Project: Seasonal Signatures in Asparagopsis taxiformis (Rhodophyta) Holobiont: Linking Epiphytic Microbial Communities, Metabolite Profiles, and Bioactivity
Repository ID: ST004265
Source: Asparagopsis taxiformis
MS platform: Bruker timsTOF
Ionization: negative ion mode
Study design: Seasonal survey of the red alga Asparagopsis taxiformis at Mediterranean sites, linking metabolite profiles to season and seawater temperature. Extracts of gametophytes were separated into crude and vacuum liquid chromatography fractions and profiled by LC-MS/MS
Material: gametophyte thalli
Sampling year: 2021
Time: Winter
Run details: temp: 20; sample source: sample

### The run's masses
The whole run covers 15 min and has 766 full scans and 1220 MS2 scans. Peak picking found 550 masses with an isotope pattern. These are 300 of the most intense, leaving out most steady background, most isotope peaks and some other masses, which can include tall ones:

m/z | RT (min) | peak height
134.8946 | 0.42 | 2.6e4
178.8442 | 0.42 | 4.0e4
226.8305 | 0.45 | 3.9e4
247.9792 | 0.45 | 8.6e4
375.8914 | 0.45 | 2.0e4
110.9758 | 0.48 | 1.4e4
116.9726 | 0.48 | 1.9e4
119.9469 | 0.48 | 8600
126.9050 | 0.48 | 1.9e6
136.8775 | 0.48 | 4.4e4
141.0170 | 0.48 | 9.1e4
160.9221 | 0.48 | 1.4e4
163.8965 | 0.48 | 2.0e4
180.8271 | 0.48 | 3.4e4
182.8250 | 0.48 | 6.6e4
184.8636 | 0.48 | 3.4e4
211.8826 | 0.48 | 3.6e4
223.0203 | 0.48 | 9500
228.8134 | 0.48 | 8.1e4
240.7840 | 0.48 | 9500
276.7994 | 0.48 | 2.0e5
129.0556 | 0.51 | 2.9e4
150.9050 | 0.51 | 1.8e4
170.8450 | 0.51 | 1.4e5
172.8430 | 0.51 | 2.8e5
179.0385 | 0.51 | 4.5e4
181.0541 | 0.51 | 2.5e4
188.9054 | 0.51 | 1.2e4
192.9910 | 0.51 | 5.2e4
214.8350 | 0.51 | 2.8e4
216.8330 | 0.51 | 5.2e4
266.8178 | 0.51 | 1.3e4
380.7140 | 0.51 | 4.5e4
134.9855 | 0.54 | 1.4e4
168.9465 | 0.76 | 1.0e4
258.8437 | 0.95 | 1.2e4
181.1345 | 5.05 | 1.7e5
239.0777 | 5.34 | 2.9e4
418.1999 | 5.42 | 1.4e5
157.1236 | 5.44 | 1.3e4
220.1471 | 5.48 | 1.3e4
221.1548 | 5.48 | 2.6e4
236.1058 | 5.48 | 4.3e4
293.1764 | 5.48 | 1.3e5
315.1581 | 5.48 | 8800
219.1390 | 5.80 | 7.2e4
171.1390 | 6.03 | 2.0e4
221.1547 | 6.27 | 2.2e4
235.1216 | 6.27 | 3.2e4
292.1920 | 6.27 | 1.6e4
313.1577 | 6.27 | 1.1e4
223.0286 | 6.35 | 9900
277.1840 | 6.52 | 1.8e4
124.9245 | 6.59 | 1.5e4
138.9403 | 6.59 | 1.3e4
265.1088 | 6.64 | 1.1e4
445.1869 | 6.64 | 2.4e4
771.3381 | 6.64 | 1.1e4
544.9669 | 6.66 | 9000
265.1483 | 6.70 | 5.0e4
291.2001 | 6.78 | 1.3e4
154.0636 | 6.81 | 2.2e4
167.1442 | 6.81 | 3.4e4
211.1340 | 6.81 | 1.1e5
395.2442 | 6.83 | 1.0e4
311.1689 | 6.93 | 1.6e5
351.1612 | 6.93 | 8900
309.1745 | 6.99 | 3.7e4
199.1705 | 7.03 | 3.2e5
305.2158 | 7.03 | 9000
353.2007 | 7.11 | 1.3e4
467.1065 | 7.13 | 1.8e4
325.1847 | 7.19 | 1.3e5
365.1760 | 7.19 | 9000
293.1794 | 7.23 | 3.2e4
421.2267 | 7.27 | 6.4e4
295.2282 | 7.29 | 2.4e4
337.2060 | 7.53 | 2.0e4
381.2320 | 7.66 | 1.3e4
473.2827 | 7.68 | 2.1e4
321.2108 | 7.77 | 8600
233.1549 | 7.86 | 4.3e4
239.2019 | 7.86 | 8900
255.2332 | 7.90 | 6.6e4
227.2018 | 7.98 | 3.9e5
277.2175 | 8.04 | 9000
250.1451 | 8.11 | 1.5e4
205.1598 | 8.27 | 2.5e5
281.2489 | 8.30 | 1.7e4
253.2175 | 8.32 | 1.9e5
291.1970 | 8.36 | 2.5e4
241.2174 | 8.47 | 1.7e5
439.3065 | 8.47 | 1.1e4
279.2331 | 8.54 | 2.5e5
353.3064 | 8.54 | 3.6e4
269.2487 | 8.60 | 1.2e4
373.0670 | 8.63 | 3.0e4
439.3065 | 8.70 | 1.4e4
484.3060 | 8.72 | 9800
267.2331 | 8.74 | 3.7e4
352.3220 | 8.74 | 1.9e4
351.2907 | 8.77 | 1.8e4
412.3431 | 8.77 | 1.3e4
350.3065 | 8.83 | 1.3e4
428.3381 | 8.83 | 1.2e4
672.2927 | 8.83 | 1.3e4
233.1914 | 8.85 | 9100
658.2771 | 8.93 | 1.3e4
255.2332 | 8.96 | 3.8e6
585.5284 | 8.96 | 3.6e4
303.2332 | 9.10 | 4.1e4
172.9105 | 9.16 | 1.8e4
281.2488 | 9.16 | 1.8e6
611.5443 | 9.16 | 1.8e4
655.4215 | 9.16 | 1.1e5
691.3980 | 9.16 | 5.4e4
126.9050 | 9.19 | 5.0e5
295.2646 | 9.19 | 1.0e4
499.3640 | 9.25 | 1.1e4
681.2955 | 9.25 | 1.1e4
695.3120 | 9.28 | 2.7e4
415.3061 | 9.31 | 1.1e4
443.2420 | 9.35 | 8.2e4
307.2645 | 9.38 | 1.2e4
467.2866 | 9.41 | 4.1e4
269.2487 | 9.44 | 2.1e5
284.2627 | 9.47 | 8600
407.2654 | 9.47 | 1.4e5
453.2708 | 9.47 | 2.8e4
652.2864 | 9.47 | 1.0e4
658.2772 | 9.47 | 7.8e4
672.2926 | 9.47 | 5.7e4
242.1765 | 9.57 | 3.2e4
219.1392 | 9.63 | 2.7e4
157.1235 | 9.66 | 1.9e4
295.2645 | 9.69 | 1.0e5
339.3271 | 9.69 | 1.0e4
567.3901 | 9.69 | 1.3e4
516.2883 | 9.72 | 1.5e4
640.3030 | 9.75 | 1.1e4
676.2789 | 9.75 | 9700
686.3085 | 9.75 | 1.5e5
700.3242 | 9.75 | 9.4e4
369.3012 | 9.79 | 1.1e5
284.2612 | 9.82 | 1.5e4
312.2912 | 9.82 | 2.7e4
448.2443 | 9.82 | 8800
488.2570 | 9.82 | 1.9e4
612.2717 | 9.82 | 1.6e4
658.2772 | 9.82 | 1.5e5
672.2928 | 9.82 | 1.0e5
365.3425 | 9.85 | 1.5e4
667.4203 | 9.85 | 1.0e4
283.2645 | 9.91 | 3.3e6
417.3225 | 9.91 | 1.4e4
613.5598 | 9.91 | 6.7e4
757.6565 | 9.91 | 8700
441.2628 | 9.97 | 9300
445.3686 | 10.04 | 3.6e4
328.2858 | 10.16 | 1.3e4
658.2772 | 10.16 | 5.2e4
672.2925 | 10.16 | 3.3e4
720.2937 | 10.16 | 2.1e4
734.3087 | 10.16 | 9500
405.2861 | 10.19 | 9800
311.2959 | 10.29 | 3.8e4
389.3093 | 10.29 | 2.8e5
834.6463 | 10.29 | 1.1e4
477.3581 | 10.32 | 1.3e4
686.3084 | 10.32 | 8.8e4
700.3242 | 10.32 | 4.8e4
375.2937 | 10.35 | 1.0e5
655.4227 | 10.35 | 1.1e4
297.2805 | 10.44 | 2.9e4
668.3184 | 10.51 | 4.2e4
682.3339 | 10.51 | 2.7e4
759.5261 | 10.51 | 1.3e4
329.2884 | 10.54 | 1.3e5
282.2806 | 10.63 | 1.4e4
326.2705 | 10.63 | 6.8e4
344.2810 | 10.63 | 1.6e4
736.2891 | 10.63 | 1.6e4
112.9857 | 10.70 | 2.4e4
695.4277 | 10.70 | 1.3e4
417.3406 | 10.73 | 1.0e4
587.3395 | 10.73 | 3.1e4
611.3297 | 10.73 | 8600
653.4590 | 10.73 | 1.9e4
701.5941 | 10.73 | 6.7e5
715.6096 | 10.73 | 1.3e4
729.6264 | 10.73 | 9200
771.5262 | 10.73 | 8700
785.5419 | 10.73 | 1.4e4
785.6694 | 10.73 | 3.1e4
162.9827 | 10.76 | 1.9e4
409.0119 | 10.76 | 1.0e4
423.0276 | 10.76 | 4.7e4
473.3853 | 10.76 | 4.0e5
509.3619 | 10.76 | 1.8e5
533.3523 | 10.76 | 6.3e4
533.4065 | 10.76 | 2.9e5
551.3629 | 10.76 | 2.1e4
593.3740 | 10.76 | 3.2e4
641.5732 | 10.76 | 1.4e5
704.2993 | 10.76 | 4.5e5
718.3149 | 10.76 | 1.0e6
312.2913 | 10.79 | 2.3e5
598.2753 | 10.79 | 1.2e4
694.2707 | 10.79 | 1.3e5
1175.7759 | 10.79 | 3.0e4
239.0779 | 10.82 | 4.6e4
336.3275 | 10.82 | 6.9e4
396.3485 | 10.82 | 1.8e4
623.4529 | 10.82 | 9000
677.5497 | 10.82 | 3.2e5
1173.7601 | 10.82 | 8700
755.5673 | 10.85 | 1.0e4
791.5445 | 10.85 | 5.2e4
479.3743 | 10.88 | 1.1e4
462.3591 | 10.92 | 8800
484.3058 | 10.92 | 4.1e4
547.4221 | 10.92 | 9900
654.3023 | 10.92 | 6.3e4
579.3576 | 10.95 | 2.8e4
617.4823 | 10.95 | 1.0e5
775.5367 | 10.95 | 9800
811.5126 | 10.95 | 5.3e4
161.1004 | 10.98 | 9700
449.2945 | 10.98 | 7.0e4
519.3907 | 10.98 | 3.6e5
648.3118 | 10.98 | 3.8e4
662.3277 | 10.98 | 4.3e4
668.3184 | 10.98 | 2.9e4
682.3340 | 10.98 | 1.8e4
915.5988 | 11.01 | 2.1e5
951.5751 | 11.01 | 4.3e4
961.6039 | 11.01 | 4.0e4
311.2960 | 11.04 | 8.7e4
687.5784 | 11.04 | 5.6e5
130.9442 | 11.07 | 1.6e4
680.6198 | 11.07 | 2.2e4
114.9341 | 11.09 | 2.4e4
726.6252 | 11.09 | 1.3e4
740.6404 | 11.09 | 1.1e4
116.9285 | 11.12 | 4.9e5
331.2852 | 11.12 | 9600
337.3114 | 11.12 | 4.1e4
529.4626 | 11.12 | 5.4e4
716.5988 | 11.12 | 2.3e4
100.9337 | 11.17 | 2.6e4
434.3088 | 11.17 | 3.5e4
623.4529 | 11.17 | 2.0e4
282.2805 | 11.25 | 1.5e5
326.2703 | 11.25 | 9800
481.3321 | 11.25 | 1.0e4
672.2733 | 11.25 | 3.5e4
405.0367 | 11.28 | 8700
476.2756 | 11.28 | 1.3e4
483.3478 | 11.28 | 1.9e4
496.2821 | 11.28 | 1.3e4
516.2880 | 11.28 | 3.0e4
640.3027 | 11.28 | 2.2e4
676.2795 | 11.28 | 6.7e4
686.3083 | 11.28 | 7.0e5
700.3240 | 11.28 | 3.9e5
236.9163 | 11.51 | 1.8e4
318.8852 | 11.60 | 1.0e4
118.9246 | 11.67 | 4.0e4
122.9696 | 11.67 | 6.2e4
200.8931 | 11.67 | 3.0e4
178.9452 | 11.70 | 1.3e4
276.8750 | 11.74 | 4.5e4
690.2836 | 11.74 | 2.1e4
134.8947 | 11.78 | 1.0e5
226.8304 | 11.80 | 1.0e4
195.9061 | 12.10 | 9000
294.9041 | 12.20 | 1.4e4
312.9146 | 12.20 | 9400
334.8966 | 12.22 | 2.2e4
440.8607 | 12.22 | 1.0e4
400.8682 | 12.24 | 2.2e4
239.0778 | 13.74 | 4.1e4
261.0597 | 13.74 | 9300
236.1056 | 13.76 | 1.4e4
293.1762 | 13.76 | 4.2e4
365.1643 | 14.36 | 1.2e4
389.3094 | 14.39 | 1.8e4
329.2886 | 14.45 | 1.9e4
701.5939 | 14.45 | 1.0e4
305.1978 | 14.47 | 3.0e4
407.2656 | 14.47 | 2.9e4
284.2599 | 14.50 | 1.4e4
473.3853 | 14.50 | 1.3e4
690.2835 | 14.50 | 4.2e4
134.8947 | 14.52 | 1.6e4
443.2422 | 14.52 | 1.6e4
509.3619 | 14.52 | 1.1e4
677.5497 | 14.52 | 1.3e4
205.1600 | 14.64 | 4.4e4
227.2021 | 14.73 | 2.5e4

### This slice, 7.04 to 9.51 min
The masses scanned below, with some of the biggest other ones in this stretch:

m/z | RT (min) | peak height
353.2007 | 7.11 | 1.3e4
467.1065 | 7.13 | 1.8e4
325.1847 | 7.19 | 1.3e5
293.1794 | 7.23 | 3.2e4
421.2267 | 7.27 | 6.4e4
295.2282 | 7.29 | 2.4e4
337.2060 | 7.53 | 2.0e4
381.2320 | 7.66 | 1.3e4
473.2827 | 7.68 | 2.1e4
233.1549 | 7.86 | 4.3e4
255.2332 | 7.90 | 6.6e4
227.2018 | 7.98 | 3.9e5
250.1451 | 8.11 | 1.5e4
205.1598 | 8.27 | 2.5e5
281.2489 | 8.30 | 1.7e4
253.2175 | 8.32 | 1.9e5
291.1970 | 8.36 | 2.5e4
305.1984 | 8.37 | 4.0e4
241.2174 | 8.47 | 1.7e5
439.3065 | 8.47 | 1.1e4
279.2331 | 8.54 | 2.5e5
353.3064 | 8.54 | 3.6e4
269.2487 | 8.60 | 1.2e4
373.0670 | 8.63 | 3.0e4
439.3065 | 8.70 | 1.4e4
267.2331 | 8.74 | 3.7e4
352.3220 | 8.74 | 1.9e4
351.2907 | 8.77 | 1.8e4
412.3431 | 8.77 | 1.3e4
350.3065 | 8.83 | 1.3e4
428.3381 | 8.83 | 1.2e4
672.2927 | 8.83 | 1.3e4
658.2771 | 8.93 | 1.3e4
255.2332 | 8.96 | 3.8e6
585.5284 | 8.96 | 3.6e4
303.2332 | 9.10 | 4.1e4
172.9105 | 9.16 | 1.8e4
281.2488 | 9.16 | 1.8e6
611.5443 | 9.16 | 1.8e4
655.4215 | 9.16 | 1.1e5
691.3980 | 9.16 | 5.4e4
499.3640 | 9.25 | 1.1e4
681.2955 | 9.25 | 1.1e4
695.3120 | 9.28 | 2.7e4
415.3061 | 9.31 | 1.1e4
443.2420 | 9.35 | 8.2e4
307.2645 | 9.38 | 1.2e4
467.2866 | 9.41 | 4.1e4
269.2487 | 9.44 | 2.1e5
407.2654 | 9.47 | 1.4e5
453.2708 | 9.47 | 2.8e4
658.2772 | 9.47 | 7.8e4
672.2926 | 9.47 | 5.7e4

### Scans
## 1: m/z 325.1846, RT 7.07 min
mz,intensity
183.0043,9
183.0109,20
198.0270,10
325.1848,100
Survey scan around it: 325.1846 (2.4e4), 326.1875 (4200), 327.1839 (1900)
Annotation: Tentative composition C18H29O3S-. This scan alone may not settle the call.

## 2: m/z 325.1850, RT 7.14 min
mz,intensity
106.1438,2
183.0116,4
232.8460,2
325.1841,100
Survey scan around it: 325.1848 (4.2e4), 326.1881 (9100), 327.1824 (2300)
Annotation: Tentative composition C18H29O3S-.

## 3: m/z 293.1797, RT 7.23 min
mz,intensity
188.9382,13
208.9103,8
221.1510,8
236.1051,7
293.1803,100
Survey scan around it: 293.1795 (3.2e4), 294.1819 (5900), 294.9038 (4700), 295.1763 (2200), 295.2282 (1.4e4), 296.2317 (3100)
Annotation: Composition C14H29O4S-; not identified further. This scan alone may not settle the call.

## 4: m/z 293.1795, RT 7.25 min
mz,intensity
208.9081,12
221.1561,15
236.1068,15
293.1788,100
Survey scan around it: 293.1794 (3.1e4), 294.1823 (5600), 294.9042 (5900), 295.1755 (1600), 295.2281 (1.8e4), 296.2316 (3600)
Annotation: Composition C14H29O4S-; not identified further. This scan alone may not settle the call.

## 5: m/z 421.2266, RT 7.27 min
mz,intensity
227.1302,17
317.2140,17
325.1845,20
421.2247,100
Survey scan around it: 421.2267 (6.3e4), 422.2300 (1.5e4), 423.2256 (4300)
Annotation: Tentative composition C20H37O7S-. This scan alone may not settle the call.

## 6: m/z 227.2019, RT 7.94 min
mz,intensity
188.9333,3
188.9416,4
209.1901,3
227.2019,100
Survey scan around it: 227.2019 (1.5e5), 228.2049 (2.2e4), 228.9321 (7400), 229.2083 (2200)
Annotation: Mass differences fit H2O to 209.1901. Composition C14H27O2-; not identified further. This scan alone may not settle the call.

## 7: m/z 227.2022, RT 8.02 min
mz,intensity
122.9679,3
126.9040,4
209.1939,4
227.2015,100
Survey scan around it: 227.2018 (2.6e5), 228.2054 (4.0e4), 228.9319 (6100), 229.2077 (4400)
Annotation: Ion C14H27O2-, likely [M-H]- of C14H28O2; structure open.

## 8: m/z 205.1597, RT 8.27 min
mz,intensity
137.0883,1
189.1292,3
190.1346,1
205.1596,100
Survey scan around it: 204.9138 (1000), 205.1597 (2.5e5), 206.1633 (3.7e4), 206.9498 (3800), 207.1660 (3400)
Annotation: [M-H]- of C14H22O; a weak lead is 2,4-di-tert-Butylphenol, CC(C)(C)c1ccc(O)c(C(C)(C)C)c1 or something close to it.
Ranked candidates for C14H22O [M-H]-:
- 0.48 2,4-di-tert-Butylphenol, CC(C)(C)c1ccc(O)c(C(C)(C)C)c1
- 0.30 2,6-Di-tert-butylphenol, CC(C)(C)c1cccc(C(C)(C)C)c1O
- 0.10 2,5-Di-tert-butylphenol, CC(C)(C)c1ccc(C(C)(C)C)c(O)c1
- 0.12 none of these

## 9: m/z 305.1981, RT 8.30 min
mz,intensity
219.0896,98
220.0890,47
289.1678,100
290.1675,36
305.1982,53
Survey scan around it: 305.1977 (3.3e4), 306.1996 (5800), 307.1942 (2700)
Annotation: Tentative composition C15H29O6-. This scan alone may not settle the call.

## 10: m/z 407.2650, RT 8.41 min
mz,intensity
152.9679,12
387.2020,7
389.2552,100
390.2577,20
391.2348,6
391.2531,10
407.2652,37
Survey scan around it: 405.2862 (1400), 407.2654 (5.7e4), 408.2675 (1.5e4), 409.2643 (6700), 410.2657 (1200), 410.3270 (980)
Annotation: Mass differences fit H2O to 389.2552. Tentative composition C20H39O8-. This scan alone may not settle the call.

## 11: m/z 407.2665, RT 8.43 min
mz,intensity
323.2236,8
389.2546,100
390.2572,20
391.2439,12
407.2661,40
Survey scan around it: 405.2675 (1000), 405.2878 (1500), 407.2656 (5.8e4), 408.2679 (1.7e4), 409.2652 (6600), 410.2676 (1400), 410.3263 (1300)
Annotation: Tentative composition C20H39O8-. This scan alone may not settle the call.

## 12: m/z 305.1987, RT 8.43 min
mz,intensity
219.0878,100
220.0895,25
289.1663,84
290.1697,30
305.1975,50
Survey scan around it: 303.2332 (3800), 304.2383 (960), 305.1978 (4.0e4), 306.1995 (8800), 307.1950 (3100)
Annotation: Tentative composition C15H29O6-. This scan alone may not settle the call.

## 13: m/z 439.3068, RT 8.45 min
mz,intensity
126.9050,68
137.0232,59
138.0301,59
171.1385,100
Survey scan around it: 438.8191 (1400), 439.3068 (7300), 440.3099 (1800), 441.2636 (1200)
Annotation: Composition C25H43O6-; not identified further.

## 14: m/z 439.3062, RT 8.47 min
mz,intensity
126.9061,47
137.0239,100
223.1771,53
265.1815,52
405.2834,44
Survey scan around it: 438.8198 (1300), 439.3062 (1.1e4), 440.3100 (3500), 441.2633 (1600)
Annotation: Tentative composition C25H43O6-.

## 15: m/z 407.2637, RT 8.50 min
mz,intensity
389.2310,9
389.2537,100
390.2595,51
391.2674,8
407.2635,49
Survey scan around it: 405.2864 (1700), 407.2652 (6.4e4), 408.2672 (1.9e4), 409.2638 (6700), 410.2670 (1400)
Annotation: Mass differences fit H2O to 389.2537. Tentative composition C24H39O3S-. This scan alone may not settle the call.

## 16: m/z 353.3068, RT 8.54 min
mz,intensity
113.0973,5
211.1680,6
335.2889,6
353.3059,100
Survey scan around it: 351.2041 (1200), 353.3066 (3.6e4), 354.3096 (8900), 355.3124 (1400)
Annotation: Ion C22H41O3-, likely [M-H]- of C22H42O3; structure open.

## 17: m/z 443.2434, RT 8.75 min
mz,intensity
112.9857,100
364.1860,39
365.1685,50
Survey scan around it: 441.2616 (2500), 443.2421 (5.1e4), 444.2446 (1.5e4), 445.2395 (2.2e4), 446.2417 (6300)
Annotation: Tentative composition C20H40ClO8-. This ion alone may not settle the call. Much of the strong signal is not assigned to this ion.

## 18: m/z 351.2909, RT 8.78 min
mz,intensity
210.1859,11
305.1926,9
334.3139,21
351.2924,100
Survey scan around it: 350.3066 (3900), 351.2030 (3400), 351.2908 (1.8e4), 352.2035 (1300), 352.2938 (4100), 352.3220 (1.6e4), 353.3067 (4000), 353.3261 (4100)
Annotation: Tentative composition C22H39O3-. This scan alone may not settle the call.

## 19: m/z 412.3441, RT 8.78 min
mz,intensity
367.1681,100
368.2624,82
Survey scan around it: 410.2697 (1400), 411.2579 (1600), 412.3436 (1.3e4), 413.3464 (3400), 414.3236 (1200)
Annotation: Tentative composition C24H46NO4-. This ion alone may not settle the call. Much of the strong signal is not assigned to this ion.

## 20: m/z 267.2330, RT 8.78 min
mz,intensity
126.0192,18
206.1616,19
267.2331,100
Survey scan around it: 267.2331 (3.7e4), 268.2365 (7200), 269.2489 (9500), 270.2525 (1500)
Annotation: Composition C17H31O2-; not identified further. This scan alone may not settle the call.

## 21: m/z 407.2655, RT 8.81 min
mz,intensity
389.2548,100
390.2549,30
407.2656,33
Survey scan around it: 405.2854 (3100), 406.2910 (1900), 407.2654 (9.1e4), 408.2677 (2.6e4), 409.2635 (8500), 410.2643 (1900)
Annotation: Mass differences fit H2O to 389.2548. Tentative composition C20H39O8-. This scan alone may not settle the call.

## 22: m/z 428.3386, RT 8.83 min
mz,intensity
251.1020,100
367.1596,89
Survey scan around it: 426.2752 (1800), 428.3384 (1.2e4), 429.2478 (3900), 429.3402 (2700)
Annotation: Tentative composition C24H46NO5-. This scan alone may not settle the call. Much of the strong signal is not assigned to this ion.

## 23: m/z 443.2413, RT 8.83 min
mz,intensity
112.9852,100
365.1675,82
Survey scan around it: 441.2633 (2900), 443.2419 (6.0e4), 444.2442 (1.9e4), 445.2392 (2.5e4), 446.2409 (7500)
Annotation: Tentative composition C20H40ClO8-. This ion alone may not settle the call. Much of the strong signal is not assigned to this ion.

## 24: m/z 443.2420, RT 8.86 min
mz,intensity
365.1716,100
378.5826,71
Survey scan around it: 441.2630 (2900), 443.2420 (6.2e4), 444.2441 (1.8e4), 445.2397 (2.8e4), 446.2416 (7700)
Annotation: Tentative composition C20H40ClO8-. This ion alone may not settle the call.

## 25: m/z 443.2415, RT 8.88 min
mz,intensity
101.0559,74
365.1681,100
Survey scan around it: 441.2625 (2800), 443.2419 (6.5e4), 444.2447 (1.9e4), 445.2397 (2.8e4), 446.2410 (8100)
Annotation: Tentative composition C24H40ClO3S-. This ion alone may not settle the call.

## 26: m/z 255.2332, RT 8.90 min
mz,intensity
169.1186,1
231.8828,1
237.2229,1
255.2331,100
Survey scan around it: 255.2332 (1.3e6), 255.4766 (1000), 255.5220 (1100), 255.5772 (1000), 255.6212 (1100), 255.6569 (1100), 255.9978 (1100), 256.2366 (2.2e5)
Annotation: Mass differences fit H2O to 237.2229. Ion C16H31O2-, likely [M-H]- of C16H32O2; structure open. Class: Fatty Acyls.

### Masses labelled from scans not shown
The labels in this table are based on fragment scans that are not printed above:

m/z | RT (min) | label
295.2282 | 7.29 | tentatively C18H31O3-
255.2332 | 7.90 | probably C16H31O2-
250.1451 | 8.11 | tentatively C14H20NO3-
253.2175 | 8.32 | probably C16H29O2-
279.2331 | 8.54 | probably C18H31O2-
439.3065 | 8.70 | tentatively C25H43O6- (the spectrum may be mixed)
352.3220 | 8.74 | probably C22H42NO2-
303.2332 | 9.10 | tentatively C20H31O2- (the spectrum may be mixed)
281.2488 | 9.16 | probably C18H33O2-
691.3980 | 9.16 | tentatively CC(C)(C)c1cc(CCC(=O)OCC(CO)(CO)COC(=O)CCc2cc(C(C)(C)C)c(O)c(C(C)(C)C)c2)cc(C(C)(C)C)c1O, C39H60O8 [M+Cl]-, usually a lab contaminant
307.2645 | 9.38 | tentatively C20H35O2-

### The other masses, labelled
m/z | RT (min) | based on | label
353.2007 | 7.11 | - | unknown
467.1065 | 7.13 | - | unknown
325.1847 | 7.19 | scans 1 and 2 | tentatively C18H29O3S-
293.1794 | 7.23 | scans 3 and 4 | probably C14H29O4S-
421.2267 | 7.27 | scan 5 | tentatively C20H37O7S-
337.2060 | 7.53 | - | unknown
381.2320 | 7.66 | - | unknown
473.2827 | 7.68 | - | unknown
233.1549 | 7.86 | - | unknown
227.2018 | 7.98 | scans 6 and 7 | probably C14H28O2 [M-H]-
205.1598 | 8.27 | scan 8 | tentatively 2,4-di-tert-Butylphenol or an isomer, C14H22O [M-H]-, usually a lab contaminant
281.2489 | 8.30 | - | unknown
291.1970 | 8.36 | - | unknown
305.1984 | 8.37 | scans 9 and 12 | tentatively C15H29O6-
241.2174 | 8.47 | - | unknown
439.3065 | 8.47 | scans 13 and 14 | probably C25H43O6-
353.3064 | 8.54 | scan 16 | probably C22H42O3 [M-H]-
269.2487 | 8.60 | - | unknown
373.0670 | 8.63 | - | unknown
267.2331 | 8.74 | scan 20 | probably C17H31O2-
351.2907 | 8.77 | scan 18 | tentatively C22H39O3-
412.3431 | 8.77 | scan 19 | tentatively C24H46NO4- (the spectrum may be mixed)
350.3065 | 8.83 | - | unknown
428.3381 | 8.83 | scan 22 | tentatively C24H46NO5- (the spectrum may be mixed)
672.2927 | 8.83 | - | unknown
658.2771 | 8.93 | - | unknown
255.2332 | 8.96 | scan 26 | probably C16H32O2 [M-H]-
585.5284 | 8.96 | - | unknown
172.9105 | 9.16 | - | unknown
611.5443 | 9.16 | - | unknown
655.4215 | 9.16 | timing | probably [M-H]- of the molecule that gives 691.3980 (C39H60O8), usually a lab contaminant
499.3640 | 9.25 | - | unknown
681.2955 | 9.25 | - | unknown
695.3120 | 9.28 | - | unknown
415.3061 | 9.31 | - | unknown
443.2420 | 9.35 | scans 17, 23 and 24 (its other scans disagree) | tentatively C20H40ClO8- (the spectrum may be mixed)
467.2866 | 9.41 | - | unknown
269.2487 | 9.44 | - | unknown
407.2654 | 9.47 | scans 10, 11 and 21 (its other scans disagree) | tentatively C20H39O8-
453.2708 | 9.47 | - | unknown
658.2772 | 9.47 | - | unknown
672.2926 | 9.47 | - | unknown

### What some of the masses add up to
- At 9.16 min, 2 masses probably come from one molecule, tentatively CC(C)(C)c1cc(CCC(=O)OCC(CO)(CO)COC(=O)CCc2cc(C(C)(C)C)c(O)c(C(C)(C)C)c2)cc(C(C)(C)C)c1O (C39H60O8), usually a lab contaminant: 691.3980 [M+Cl]- and 655.4215 [M-H]-.